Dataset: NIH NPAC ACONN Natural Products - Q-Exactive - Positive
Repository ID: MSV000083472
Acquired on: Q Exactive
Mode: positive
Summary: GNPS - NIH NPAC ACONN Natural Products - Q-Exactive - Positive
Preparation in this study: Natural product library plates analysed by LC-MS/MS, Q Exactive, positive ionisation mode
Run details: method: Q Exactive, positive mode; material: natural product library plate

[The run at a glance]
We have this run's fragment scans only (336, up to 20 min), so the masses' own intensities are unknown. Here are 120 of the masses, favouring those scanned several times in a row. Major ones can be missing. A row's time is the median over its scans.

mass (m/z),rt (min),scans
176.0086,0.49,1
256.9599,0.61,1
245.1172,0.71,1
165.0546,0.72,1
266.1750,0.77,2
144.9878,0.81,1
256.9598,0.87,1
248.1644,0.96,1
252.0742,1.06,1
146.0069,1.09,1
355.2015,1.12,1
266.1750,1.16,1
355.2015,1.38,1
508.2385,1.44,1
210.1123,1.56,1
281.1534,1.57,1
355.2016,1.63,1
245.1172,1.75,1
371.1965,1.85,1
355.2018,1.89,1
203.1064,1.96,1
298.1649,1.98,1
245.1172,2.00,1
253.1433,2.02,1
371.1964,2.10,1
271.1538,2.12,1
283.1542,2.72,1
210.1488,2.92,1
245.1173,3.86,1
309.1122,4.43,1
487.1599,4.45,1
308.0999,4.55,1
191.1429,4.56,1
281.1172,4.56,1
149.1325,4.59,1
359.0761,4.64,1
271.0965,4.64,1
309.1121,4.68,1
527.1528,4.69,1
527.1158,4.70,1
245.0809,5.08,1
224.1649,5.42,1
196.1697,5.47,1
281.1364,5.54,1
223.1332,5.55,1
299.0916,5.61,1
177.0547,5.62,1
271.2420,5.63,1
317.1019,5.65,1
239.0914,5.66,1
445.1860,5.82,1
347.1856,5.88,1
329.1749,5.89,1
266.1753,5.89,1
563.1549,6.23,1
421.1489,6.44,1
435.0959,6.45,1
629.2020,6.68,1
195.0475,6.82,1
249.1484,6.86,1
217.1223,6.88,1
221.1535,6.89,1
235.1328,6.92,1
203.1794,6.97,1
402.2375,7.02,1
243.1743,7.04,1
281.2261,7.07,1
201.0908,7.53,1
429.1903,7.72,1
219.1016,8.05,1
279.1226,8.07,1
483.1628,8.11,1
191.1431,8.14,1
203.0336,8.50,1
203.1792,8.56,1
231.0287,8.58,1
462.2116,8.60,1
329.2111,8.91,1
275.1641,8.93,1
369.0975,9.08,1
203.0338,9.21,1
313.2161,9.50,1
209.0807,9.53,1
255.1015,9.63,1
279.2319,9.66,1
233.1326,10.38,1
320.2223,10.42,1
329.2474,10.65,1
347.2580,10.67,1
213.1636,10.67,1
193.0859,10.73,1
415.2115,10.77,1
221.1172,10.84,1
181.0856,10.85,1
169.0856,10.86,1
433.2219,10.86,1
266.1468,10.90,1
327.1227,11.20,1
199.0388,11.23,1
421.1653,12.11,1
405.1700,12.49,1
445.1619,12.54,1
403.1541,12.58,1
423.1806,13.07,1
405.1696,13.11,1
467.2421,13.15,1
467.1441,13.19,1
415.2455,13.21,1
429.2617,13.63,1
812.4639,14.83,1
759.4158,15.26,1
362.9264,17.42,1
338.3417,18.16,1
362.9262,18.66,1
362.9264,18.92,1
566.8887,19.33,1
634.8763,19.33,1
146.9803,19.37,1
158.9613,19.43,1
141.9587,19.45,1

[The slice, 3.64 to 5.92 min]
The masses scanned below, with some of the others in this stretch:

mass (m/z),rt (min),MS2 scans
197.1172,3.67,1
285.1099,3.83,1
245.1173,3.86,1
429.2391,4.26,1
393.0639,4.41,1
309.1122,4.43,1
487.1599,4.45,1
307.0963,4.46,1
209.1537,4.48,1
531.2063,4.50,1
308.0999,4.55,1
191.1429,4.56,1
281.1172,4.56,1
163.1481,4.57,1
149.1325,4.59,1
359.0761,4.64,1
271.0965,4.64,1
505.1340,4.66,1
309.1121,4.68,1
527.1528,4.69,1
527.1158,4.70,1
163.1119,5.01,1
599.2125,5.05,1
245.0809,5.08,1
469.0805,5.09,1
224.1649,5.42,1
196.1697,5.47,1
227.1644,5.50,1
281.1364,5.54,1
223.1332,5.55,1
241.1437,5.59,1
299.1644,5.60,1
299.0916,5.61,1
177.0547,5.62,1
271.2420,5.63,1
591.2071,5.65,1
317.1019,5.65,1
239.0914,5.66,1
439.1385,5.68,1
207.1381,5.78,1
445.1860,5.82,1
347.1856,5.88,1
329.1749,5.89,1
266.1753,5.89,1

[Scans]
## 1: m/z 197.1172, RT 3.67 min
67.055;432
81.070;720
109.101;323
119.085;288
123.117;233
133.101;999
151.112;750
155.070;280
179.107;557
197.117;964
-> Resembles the [M+H-H2O]+ spectrum of 3-hydroxy-4-decenoic acid (CCCCCC=CC(O)CC(=O)O, m/z 169.1223); the precursor differs by +CO. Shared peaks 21, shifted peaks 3. That gives C11H17O3+. The scaffold is a hypothesis.
Peak formulas, by exact mass:
- 67.055 = C5H7+
- 81.070 = C6H9+
- 109.101 = C8H13+ loss of C3H4O3
- 123.117 = C9H15+ loss of C2H2O3
- 133.101 = C10H13+ loss of CH2O2 + H2O
- 151.112 = C10H15O+ loss of CH2O2
- 155.070 = C8H11O3+ loss of C3H6
- 179.107 = C11H15O2+ loss of H2O
- 197.117 = precursor

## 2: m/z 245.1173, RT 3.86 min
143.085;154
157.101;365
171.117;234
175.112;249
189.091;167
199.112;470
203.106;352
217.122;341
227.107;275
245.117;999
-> Composition C15H17O3+; not identified further. Estimated probability 1.00. Class: Prenol lipids.
Peak formulas, by exact mass:
- 143.085 = C11H11+
- 157.101 = C12H13+ loss of C3H4O3
- 171.117 = C13H15+ loss of C2H2O3
- 175.112 = C12H15O+ loss of C3H2O2
- 189.091 = C12H13O2+ loss of C3H4O
- 199.112 = C14H15O+ loss of CH2O2
- 203.106 = C13H15O2+ loss of C2H2O
- 217.122 = C14H17O2+ loss of CO
- 227.107 = C15H15O2+ loss of H2O
- 245.117 = precursor

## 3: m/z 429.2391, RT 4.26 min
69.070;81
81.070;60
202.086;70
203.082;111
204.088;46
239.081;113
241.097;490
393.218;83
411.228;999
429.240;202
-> Tentative formulas, best first: C24H33N2O5+, score 0.63. Top candidate: [M+H]+ of C24H32N2O5. If C24H33N2O5+: fragment formulas: 411.228 C24H31N2O4+, 393.218 C24H29N2O3+, 241.097 C14H13N2O2+, 239.081 C14H11N2O2+, 203.082 C11H11N2O2+, 202.086 C12H12NO2+, 81.070 C6H9+, 69.070 C5H9+. Mass differences fit H2O to 411.228.

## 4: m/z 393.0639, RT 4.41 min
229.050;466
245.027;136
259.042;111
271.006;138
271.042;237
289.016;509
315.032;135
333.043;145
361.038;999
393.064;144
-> Ion formula probably C18H17O8S+. Estimated probability 0.69.
Peak formulas, by exact mass:
- 229.050 = C13H9O4+
- 245.027 = C13H9O3S+
- 259.042 = C14H11O3S+
- 271.042 = C15H11O3S+
- 289.016 = C14H9O5S+
- 315.032 = C16H11O5S+ loss of C2H6O3
- 333.043 = C16H13O6S+ loss of C2H4O2
- 361.038 = C17H13O7S+ loss of CH4O
- 393.064 = precursor

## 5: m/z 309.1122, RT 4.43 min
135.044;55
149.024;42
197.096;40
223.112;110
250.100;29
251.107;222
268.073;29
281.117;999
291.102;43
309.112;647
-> Composition C19H17O4+; not identified further. Estimated probability 1.00.
Peak formulas, by exact mass:
- 135.044 = C8H7O2+
- 149.024 = C8H5O3+
- 197.096 = C14H13O+
- 223.112 = C16H15O+ loss of C3H2O3
- 251.107 = C17H15O2+ loss of C2H2O2
- 281.117 = C18H17O3+ loss of CO
- 291.102 = C19H15O3+ loss of H2O
- 309.112 = precursor

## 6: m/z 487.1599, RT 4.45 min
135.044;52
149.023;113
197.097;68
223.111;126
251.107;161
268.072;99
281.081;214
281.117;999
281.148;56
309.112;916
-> Composition C25H27O10+; not identified further. Estimated probability 1.00. Class: 2-arylbenzofuran flavonoids.
Peak formulas, by exact mass:
- 135.044 = C8H7O2+
- 149.023 = C8H5O3+
- 197.097 = C14H13O+
- 223.111 = C16H15O+
- 251.107 = C17H15O2+
- 281.081 = C17H13O4+
- 281.117 = C18H17O3+
- 309.112 = C19H17O4+

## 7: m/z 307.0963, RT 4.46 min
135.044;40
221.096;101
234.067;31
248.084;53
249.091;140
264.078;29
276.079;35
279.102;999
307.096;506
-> Composition C19H15O4+; not identified further. Estimated probability 1.00.
Peak formulas, by exact mass:
- 135.044 = C8H7O2+
- 221.096 = C16H13O+ loss of C3H2O3
- 249.091 = C17H13O2+ loss of C2H2O2
- 279.102 = C18H15O3+ loss of CO
- 307.096 = precursor

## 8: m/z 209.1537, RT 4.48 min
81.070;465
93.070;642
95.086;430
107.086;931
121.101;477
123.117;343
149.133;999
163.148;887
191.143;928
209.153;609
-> Composition C13H21O2+; not identified further. Estimated probability 1.00.
Peak formulas, by exact mass:
- 81.070 = C6H9+
- 93.070 = C7H9+
- 95.086 = C7H11+
- 107.086 = C8H11+
- 121.101 = C9H13+ loss of C4H8O2
- 123.117 = C9H15+ loss of C4H6O2
- 149.133 = C11H17+ loss of C2H4O2
- 163.148 = C12H19+ loss of CH2O2
- 191.143 = C13H19O+ loss of H2O
- 209.153 = precursor

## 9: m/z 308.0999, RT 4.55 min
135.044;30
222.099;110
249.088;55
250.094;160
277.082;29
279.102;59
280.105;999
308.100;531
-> Ion formula probably C19H15O4+. The selected precursor is its M+1 isotope peak.

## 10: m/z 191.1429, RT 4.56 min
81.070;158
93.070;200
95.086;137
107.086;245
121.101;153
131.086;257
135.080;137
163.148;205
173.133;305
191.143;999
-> Composition C13H19O+; not identified further. Estimated probability 1.00.
Peak formulas, by exact mass:
- 81.070 = C6H9+
- 93.070 = C7H9+ loss of C6H10O
- 95.086 = C7H11+ loss of C6H8O
- 107.086 = C8H11+ loss of C5H8O
- 121.101 = C9H13+ loss of C4H6O
- 131.086 = C10H11+ loss of C3H8O
- 135.080 = C9H11O+ loss of C4H8
- 163.148 = C12H19+ loss of CO
- 173.133 = C13H17+ loss of H2O
- 191.143 = precursor

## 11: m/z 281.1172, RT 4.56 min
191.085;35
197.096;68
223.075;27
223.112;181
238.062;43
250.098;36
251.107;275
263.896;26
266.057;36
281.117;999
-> Composition C18H17O3+; not identified further. Estimated probability 0.98.
Peak formulas, by exact mass:
- 191.085 = C15H11+ loss of C3H6O3
- 197.096 = C14H13O+ loss of C4H4O2
- 223.075 = C15H11O2+ loss of C3H6O
- 223.112 = C16H15O+ loss of C2H2O2
- 238.062 = C15H10O3+•
- 250.098 = C17H14O2+•
- 251.107 = C17H15O2+ loss of CH2O
- 281.117 = precursor

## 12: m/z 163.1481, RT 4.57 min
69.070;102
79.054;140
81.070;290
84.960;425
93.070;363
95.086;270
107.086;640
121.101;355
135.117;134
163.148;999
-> Composition C12H19+; not identified further. Estimated probability 0.99.
Peak formulas, by exact mass:
- 69.070 = C5H9+ loss of C7H10
- 79.054 = C6H7+ loss of C6H12
- 81.070 = C6H9+ loss of C6H10
- 93.070 = C7H9+ loss of C5H10
- 95.086 = C7H11+ loss of C5H8
- 107.086 = C8H11+ loss of C4H8
- 121.101 = C9H13+ loss of C3H6
- 135.117 = C10H15+ loss of C2H4
- 163.148 = precursor

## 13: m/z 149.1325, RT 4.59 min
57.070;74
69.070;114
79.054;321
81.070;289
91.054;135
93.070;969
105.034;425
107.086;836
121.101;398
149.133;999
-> Composition C11H17+; not identified further. Estimated probability 1.00.
Peak formulas, by exact mass:
- 57.070 = C4H9+ loss of C7H8
- 69.070 = C5H9+ loss of C6H8
- 79.054 = C6H7+ loss of C5H10
- 81.070 = C6H9+ loss of C5H8
- 91.054 = C7H7+ loss of C4H10
- 93.070 = C7H9+ loss of C4H8
- 107.086 = C8H11+ loss of C3H6
- 121.101 = C9H13+ loss of C2H4
- 149.133 = precursor

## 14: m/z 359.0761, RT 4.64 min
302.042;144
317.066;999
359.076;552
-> Composition C18H15O8+; not identified further. Estimated probability 0.96.
Peak formulas, by exact mass:
- 302.042 = C15H10O7+•
- 317.066 = C16H13O7+ loss of C2H2O
- 359.076 = precursor
Possible structures for C18H14O8 [M+H]+ (probability):
- COc1c(O)cc2oc(-c3ccc(O)cc3)c(OC(C)=O)c(=O)c2c1O: 0.06
- COc1c(OC(C)=O)cc(O)c2c(=O)c(-c3ccc(O)c(O)c3)coc12: 0.04
- Pollenitin 8-acetate, COc1cc(O)c2c(=O)c(O)c(-c3ccc(O)cc3)oc2c1OC(C)=O: 0.03
- not listed: 0.87

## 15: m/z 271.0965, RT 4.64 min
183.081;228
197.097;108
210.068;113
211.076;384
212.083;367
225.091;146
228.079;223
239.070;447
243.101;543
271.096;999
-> Composition C16H15O4+; not identified further. Estimated probability 1.00.
Peak formulas, by exact mass:
- 183.081 = C13H11O+ loss of C3H4O3
- 197.097 = C14H13O+ loss of C2H2O3
- 210.068 = C14H10O2+•
- 211.076 = C14H11O2+ loss of C2H4O2
- 212.083 = C14H12O2+•
- 225.091 = C15H13O2+ loss of CH2O2
- 228.079 = C14H12O3+•
- 239.070 = C15H11O3+ loss of CH4O
- 243.101 = C15H15O3+ loss of CO
- 271.096 = precursor

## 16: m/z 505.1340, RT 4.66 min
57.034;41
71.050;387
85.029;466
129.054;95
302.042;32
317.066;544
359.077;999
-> C24H25O12+; most likely C24H24O12 as [M+H]+. No structure assigned. Estimated probability 1.00. Class: Flavonoids.
Peak formulas, by exact mass:
- 57.034 = C3H5O+
- 71.050 = C4H7O+
- 85.029 = C4H5O2+
- 129.054 = C6H9O3+
- 317.066 = C16H13O7+
- 359.077 = C18H15O8+
Possible structures for C24H24O12 [M+H]+ (probability):
- COc1cc(O)c2c(=O)c(OC3OC(C)C(O)C(O)C3O)c(-c3ccc(O)cc3)oc2c1OC(C)=O: 0.10
- COc1cc(-c2oc3cc(O)cc(O)c3c(=O)c2OC2OC(C)C(O)C(O)C2O)ccc1OC(C)=O (in silico): 0.04
- not listed: 0.86

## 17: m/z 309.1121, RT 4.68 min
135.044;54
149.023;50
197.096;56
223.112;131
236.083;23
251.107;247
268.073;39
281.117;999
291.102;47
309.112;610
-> Composition C19H17O4+; not identified further. Estimated probability 1.00.
Peak formulas, by exact mass:
- 135.044 = C8H7O2+
- 149.023 = C8H5O3+
- 197.096 = C14H13O+
- 223.112 = C16H15O+ loss of C3H2O3
- 251.107 = C17H15O2+ loss of C2H2O2
- 281.117 = C18H17O3+ loss of CO
- 291.102 = C19H15O3+ loss of H2O
- 309.112 = precursor
Possible structures (probability):
- Cc1c(-c2ccc3c(c2)OCO3)oc2ccc(C(O)C(C)O)cc12 as [M+H-H2O]+: 0.12
- CC=Cc1cc(O)c2oc(-c3ccc4c(c3)OCO4)c(C)c2c1 as [M+H]+ (in silico): 0.05
- CC=Cc1cc(OC)c2oc(-c3ccc4c(c3)OCO4)cc2c1 as [M+H]+ (in silico): 0.05
- not listed: 0.78

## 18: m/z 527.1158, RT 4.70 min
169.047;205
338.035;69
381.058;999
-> Appears at about the same time as scan 16, and the two masses fit one molecule, C24H24O12, as [M+H]+ there and [M+Na]+ here. The ion is then C24H24NaO12+.
Peak formulas, by exact mass:
- 169.047 = C6H10NaO4+
- 381.058 = C18H14NaO8+

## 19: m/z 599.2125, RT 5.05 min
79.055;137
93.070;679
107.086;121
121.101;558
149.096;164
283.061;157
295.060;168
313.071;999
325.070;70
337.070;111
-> C31H35O12+; most likely C31H34O12 as [M+H]+. No structure assigned. Estimated probability 0.99. Class: Flavonoids.
Peak formulas, by exact mass:
- 79.055 = C6H7+
- 93.070 = C7H9+
- 107.086 = C8H11+
- 121.101 = C9H13+
- 149.096 = C10H13O+
- 283.061 = C16H11O5+
- 295.060 = C17H11O5+
- 313.071 = C17H13O6+
- 325.070 = C18H13O6+
- 337.070 = C19H13O6+
Possible structures for C31H34O12 [M+H]+ (probability):
- C=CC(C)(O)CCC=C(C)C(=O)OCC1OC(c2c(O)cc(O)c3c(=O)cc(-c4ccc(O)cc4)oc23)C(O)C(O)C1O: 0.45
- C=CC(C)(O)CCC=C(C)C(=O)OCC1OC(c2c(O)cc3oc(-c4ccc(O)cc4)cc(=O)c3c2O)C(O)C(O)C1O: 0.10
- not listed: 0.45

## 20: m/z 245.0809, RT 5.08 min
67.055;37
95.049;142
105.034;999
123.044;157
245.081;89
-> Composition C14H13O4+; not identified further. Estimated probability 0.99.
Peak formulas, by exact mass:
- 95.049 = C6H7O+
- 105.034 = C7H5O+
- 123.044 = C7H7O2+
- 245.081 = precursor

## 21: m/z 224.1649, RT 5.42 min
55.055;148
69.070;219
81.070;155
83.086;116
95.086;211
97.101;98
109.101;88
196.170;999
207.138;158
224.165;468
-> Composition C13H22NO2+; not identified further. Estimated probability 0.98.
Peak formulas, by exact mass:
- 55.055 = C4H7+
- 69.070 = C5H9+
- 81.070 = C6H9+
- 83.086 = C6H11+
- 95.086 = C7H11+
- 97.101 = C7H13+
- 109.101 = C8H13+
- 196.170 = C12H22NO+ loss of CO
- 207.138 = C13H19O2+ loss of NH3
- 224.165 = precursor

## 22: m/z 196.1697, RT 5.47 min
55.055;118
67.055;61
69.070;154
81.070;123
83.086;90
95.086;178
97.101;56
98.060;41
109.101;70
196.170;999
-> Composition C12H22NO+; not identified further. Estimated probability 0.99.
Peak formulas, by exact mass:
- 55.055 = C4H7+
- 67.055 = C5H7+
- 69.070 = C5H9+
- 81.070 = C6H9+
- 83.086 = C6H11+
- 95.086 = C7H11+
- 97.101 = C7H13+ loss of C5H9NO
- 98.060 = C5H8NO+ loss of C7H14
- 109.101 = C8H13+ loss of C4H9NO
- 196.170 = precursor

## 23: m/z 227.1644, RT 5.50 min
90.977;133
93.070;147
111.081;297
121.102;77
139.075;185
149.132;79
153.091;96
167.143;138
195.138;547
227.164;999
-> Composition C13H23O3+; not identified further. Estimated probability 1.00.
Peak formulas, by exact mass:
- 93.070 = C7H9+
- 111.081 = C7H11O+
- 121.102 = C9H13+
- 139.075 = C8H11O2+ loss of C5H12O
- 149.132 = C11H17+ loss of C2H6O3
- 153.091 = C9H13O2+ loss of C4H10O
- 167.143 = C11H19O+ loss of C2H4O2
- 195.138 = C12H19O2+ loss of CH4O
- 227.164 = precursor

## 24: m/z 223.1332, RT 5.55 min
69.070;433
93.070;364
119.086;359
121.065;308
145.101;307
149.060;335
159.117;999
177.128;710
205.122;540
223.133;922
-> Composition C13H19O3+; not identified further. Estimated probability 1.00.
Peak formulas, by exact mass:
- 69.070 = C5H9+
- 93.070 = C7H9+
- 119.086 = C9H11+
- 121.065 = C8H9O+
- 145.101 = C11H13+ loss of C2H6O3
- 149.060 = C9H9O2+ loss of C4H10O
- 159.117 = C12H15+ loss of CH2O2 + H2O
- 177.128 = C12H17O+ loss of CH2O2
- 205.122 = C13H17O2+ loss of H2O
- 223.133 = precursor

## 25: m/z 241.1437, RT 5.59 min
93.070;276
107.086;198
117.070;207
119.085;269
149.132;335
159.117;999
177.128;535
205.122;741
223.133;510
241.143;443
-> Composition C13H21O4+; not identified further. Estimated probability 1.00.
Peak formulas, by exact mass:
- 93.070 = C7H9+
- 107.086 = C8H11+
- 117.070 = C9H9+
- 119.085 = C9H11+
- 149.132 = C11H17+ loss of C2H4O4
- 159.117 = C12H15+
- 177.128 = C12H17O+ loss of CH2O2 + H2O
- 205.122 = C13H17O2+ loss of 2 H2O
- 223.133 = C13H19O3+ loss of H2O
- 241.143 = precursor

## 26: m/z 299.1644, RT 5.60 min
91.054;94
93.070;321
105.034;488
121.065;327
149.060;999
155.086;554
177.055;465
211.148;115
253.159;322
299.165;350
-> Composition C19H23O3+; not identified further. Estimated probability 0.99.
Peak formulas, by exact mass:
- 91.054 = C7H7+
- 93.070 = C7H9+
- 105.034 = C7H5O+
- 121.065 = C8H9O+
- 149.060 = C9H9O2+
- 155.086 = C12H11+
- 177.055 = C10H9O3+
- 211.148 = C16H19+ loss of C3H4O3
- 253.159 = C18H21O+ loss of CH2O2
- 299.165 = precursor

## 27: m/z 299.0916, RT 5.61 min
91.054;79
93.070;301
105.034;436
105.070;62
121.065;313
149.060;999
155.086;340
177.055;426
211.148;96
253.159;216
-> Composition C17H15O5+; not identified further. Estimated probability 0.94.
Peak formulas, by exact mass:
- 91.054 = C7H7+
- 93.070 = C7H9+
- 105.034 = C7H5O+
- 105.070 = C8H9+
- 121.065 = C8H9O+
- 149.060 = C9H9O2+
- 155.086 = C12H11+
- 177.055 = C10H9O3+
Possible structures for C17H14O5 [M+H]+ (probability):
- O=C(OCC1=CC2C3C=CC2C(OC3=O)O1)c1ccccc1: 0.10
- not listed: 0.90

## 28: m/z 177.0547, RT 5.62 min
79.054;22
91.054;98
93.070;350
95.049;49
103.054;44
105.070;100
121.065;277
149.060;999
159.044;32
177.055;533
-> Composition C10H9O3+; not identified further. Estimated probability 1.00. Class: Benzofurans.
Peak formulas, by exact mass:
- 91.054 = C7H7+ loss of C3H2O3
- 93.070 = C7H9+ loss of C3O3
- 95.049 = C6H7O+ loss of C4H2O2
- 103.054 = C8H7+ loss of C2H2O3
- 105.070 = C8H9+ loss of C2O3
- 121.065 = C8H9O+ loss of C2O2
- 149.060 = C9H9O2+ loss of CO
- 177.055 = precursor

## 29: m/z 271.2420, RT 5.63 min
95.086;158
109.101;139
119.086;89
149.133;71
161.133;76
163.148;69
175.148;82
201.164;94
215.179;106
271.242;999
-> Composition C20H31+; not identified further. Estimated probability 1.00.
Peak formulas, by exact mass:
- 95.086 = C7H11+
- 109.101 = C8H13+
- 119.086 = C9H11+
- 149.133 = C11H17+
- 161.133 = C12H17+
- 163.148 = C12H19+
- 175.148 = C13H19+ loss of C7H12
- 201.164 = C15H21+ loss of C5H10
- 215.179 = C16H23+ loss of C4H8
- 271.242 = precursor

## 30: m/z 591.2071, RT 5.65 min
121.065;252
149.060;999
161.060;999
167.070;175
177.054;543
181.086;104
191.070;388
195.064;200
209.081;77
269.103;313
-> Composition C29H35O13+; not identified further. Estimated probability 0.99.
Peak formulas, by exact mass:
- 121.065 = C8H9O+
- 149.060 = C9H9O2+
- 161.060 = C10H9O2+
- 167.070 = C9H11O3+
- 177.054 = C10H9O3+
- 181.086 = C10H13O3+
- 191.070 = C11H11O3+
- 195.064 = C10H11O4+
- 209.081 = C11H13O4+
- 269.103 = C13H17O6+

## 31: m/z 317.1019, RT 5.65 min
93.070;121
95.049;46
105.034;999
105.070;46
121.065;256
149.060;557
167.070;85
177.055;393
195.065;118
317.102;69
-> Composition C17H17O6+; not identified further. Estimated probability 0.99.
Peak formulas, by exact mass:
- 93.070 = C7H9+
- 95.049 = C6H7O+
- 105.034 = C7H5O+
- 105.070 = C8H9+
- 121.065 = C8H9O+
- 149.060 = C9H9O2+
- 167.070 = C9H11O3+
- 177.055 = C10H9O3+
- 195.065 = C10H11O4+
- 317.102 = precursor
Possible structures for C17H16O6 [M+H]+ (probability):
- CC1C(OC(=O)c2ccccc2)C2OC(=O)C3=COC(O)C1C32 (in silico): 0.07
- CC1CC2(COC(=O)c3ccccc3)OC1C1C(=O)OC(=O)C12: 0.05
- CC(OC(=O)c1ccccc1)C12CCC(O1)C1C(=O)OC(=O)C12: 0.04
- not listed: 0.84

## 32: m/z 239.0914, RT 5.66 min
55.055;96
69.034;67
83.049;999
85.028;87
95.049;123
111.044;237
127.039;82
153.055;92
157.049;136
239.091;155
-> Composition C12H15O5+; not identified further. Estimated probability 0.96.
Peak formulas, by exact mass:
- 55.055 = C4H7+
- 69.034 = C4H5O+
- 83.049 = C5H7O+
- 85.028 = C4H5O2+
- 95.049 = C6H7O+
- 111.044 = C6H7O2+
- 127.039 = C6H7O3+
- 153.055 = C8H9O3+ loss of C4H6O2
- 157.049 = C7H9O4+ loss of C5H6O
- 239.091 = precursor

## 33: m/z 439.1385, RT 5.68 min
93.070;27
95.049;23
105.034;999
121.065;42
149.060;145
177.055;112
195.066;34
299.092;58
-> Ion formula probably C24H23O8+. Estimated probability 0.76.
Peak formulas, by exact mass:
- 105.034 = C7H5O+
- 121.065 = C8H9O+
- 149.060 = C9H9O2+
- 177.055 = C10H9O3+
- 299.092 = C17H15O5+

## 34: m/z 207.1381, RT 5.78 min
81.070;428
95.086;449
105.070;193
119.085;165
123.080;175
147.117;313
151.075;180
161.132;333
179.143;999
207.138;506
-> Composition C13H19O2+; not identified further. Estimated probability 1.00.
Peak formulas, by exact mass:
- 81.070 = C6H9+
- 95.086 = C7H11+
- 105.070 = C8H9+
- 119.085 = C9H11+ loss of C4H8O2
- 123.080 = C8H11O+ loss of C5H8O
- 147.117 = C11H15+ loss of C2H4O2
- 151.075 = C9H11O2+ loss of C4H8
- 161.132 = C12H17+ loss of CH2O2
- 179.143 = C12H19O+ loss of CO
- 207.138 = precursor

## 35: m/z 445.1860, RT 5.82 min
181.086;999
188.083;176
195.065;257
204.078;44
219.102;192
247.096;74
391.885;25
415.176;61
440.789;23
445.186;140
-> Composition C24H29O8+; not identified further. Estimated probability 0.96.
Peak formulas, by exact mass:
- 181.086 = C10H13O3+
- 188.083 = C12H12O2+•
- 195.065 = C10H11O4+
- 219.102 = C13H15O3+
- 247.096 = C14H15O4+
- 415.176 = C23H27O7+ loss of CH2O
- 445.186 = precursor

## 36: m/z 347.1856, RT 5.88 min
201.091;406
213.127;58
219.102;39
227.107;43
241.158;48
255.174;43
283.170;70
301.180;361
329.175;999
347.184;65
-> C20H27O5+; most likely C20H26O5 as [M+H]+. No structure assigned. Estimated probability 0.96. Class: Prenol lipids.
Peak formulas, by exact mass:
- 201.091 = C13H13O2+
- 213.127 = C15H17O+
- 227.107 = C15H15O2+
- 241.158 = C17H21O+
- 255.174 = C18H23O+ loss of C2H4O4
- 283.170 = C19H23O2+ loss of CH2O2 + H2O
- 301.180 = C19H25O3+ loss of CH2O2
- 329.175 = C20H25O4+ loss of H2O
- 347.184 = precursor

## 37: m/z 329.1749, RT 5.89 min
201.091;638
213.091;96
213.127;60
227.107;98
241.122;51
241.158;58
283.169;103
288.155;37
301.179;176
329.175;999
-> Appears at about the same time as scan 36, and the two masses fit one molecule, C20H26O5, as [M+H]+ there and [M+H-H2O]+ here. So this ion is probably C20H25O4+.
Peak formulas, by exact mass:
- 201.091 = C13H13O2+
- 213.091 = C14H13O2+
- 213.127 = C15H17O+
- 227.107 = C15H15O2+
- 241.122 = C16H17O2+ loss of C4H8O2
- 241.158 = C17H21O+ loss of C3H4O3
- 283.169 = C19H23O2+ loss of CH2O2
- 301.179 = C19H25O3+ loss of CO
- 329.175 = precursor

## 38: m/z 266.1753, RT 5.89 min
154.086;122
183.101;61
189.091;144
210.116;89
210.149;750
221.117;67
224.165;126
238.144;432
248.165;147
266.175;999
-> Composition C15H24NO3+; not identified further. Estimated probability 0.94.
Peak formulas, by exact mass:
- 154.086 = C8H12NO2+
- 183.101 = C10H15O3+ loss of C5H9N
- 189.091 = C12H13O2+
- 210.149 = C12H20NO2+ loss of C3H4O
- 221.117 = C13H17O3+ loss of C2H7N
- 224.165 = C13H22NO2+ loss of C2H2O
- 238.144 = C13H20NO3+ loss of C2H4
- 248.165 = C15H22NO2+ loss of H2O
- 266.175 = precursor

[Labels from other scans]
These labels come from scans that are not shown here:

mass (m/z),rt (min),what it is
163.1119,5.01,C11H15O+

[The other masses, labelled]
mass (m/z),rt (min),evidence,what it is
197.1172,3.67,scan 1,C11H17O3+
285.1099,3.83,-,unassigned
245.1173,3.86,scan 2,C15H17O3+
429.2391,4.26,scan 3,unassigned
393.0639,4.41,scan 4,tentatively C18H17O8S+
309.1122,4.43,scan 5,C19H17O4+
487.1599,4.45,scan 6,C25H27O10+
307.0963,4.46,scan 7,C19H15O4+
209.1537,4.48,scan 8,C13H21O2+
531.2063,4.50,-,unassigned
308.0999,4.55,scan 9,perhaps an isotope peak of C19H15O4+
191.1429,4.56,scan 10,C13H19O+
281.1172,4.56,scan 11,C18H17O3+
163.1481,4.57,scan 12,C12H19+
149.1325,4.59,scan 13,C11H17+
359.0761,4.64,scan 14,C18H15O8+
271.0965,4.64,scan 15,C16H15O4+
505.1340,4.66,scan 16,probably C24H24O12 [M+H]+
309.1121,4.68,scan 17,C19H17O4+
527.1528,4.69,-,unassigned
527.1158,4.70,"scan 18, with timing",probably [M+Na]+ of the molecule that gives 505.1340 (C24H24O12)
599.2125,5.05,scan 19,probably C31H34O12 [M+H]+
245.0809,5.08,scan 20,C14H13O4+
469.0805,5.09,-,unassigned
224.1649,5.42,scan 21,C13H22NO2+
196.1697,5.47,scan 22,C12H22NO+
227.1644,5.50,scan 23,C13H23O3+
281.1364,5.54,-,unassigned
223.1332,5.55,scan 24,C13H19O3+
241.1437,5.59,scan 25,C13H21O4+
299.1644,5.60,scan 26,C19H23O3+
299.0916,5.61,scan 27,C17H15O5+
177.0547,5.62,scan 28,C10H9O3+
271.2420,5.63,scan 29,C20H31+
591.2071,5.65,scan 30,C29H35O13+
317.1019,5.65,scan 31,C17H17O6+
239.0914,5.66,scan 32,C12H15O5+
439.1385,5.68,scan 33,tentatively C24H23O8+
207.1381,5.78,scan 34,C13H19O2+
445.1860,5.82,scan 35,C24H29O8+
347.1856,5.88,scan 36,probably C20H26O5 [M+H]+
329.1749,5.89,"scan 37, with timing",probably [M+H-H2O]+ of the molecule that gives 347.1856 (C20H26O5)
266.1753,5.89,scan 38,C15H24NO3+

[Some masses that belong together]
- At 4.66 min, 2 masses probably come from one molecule, C24H24O12: 505.1340 [M+H]+ and 527.1158 [M+Na]+.
- At 5.88 min, 2 masses probably come from one molecule, C20H26O5: 347.1856 [M+H]+ and 329.1749 [M+H-H2O]+.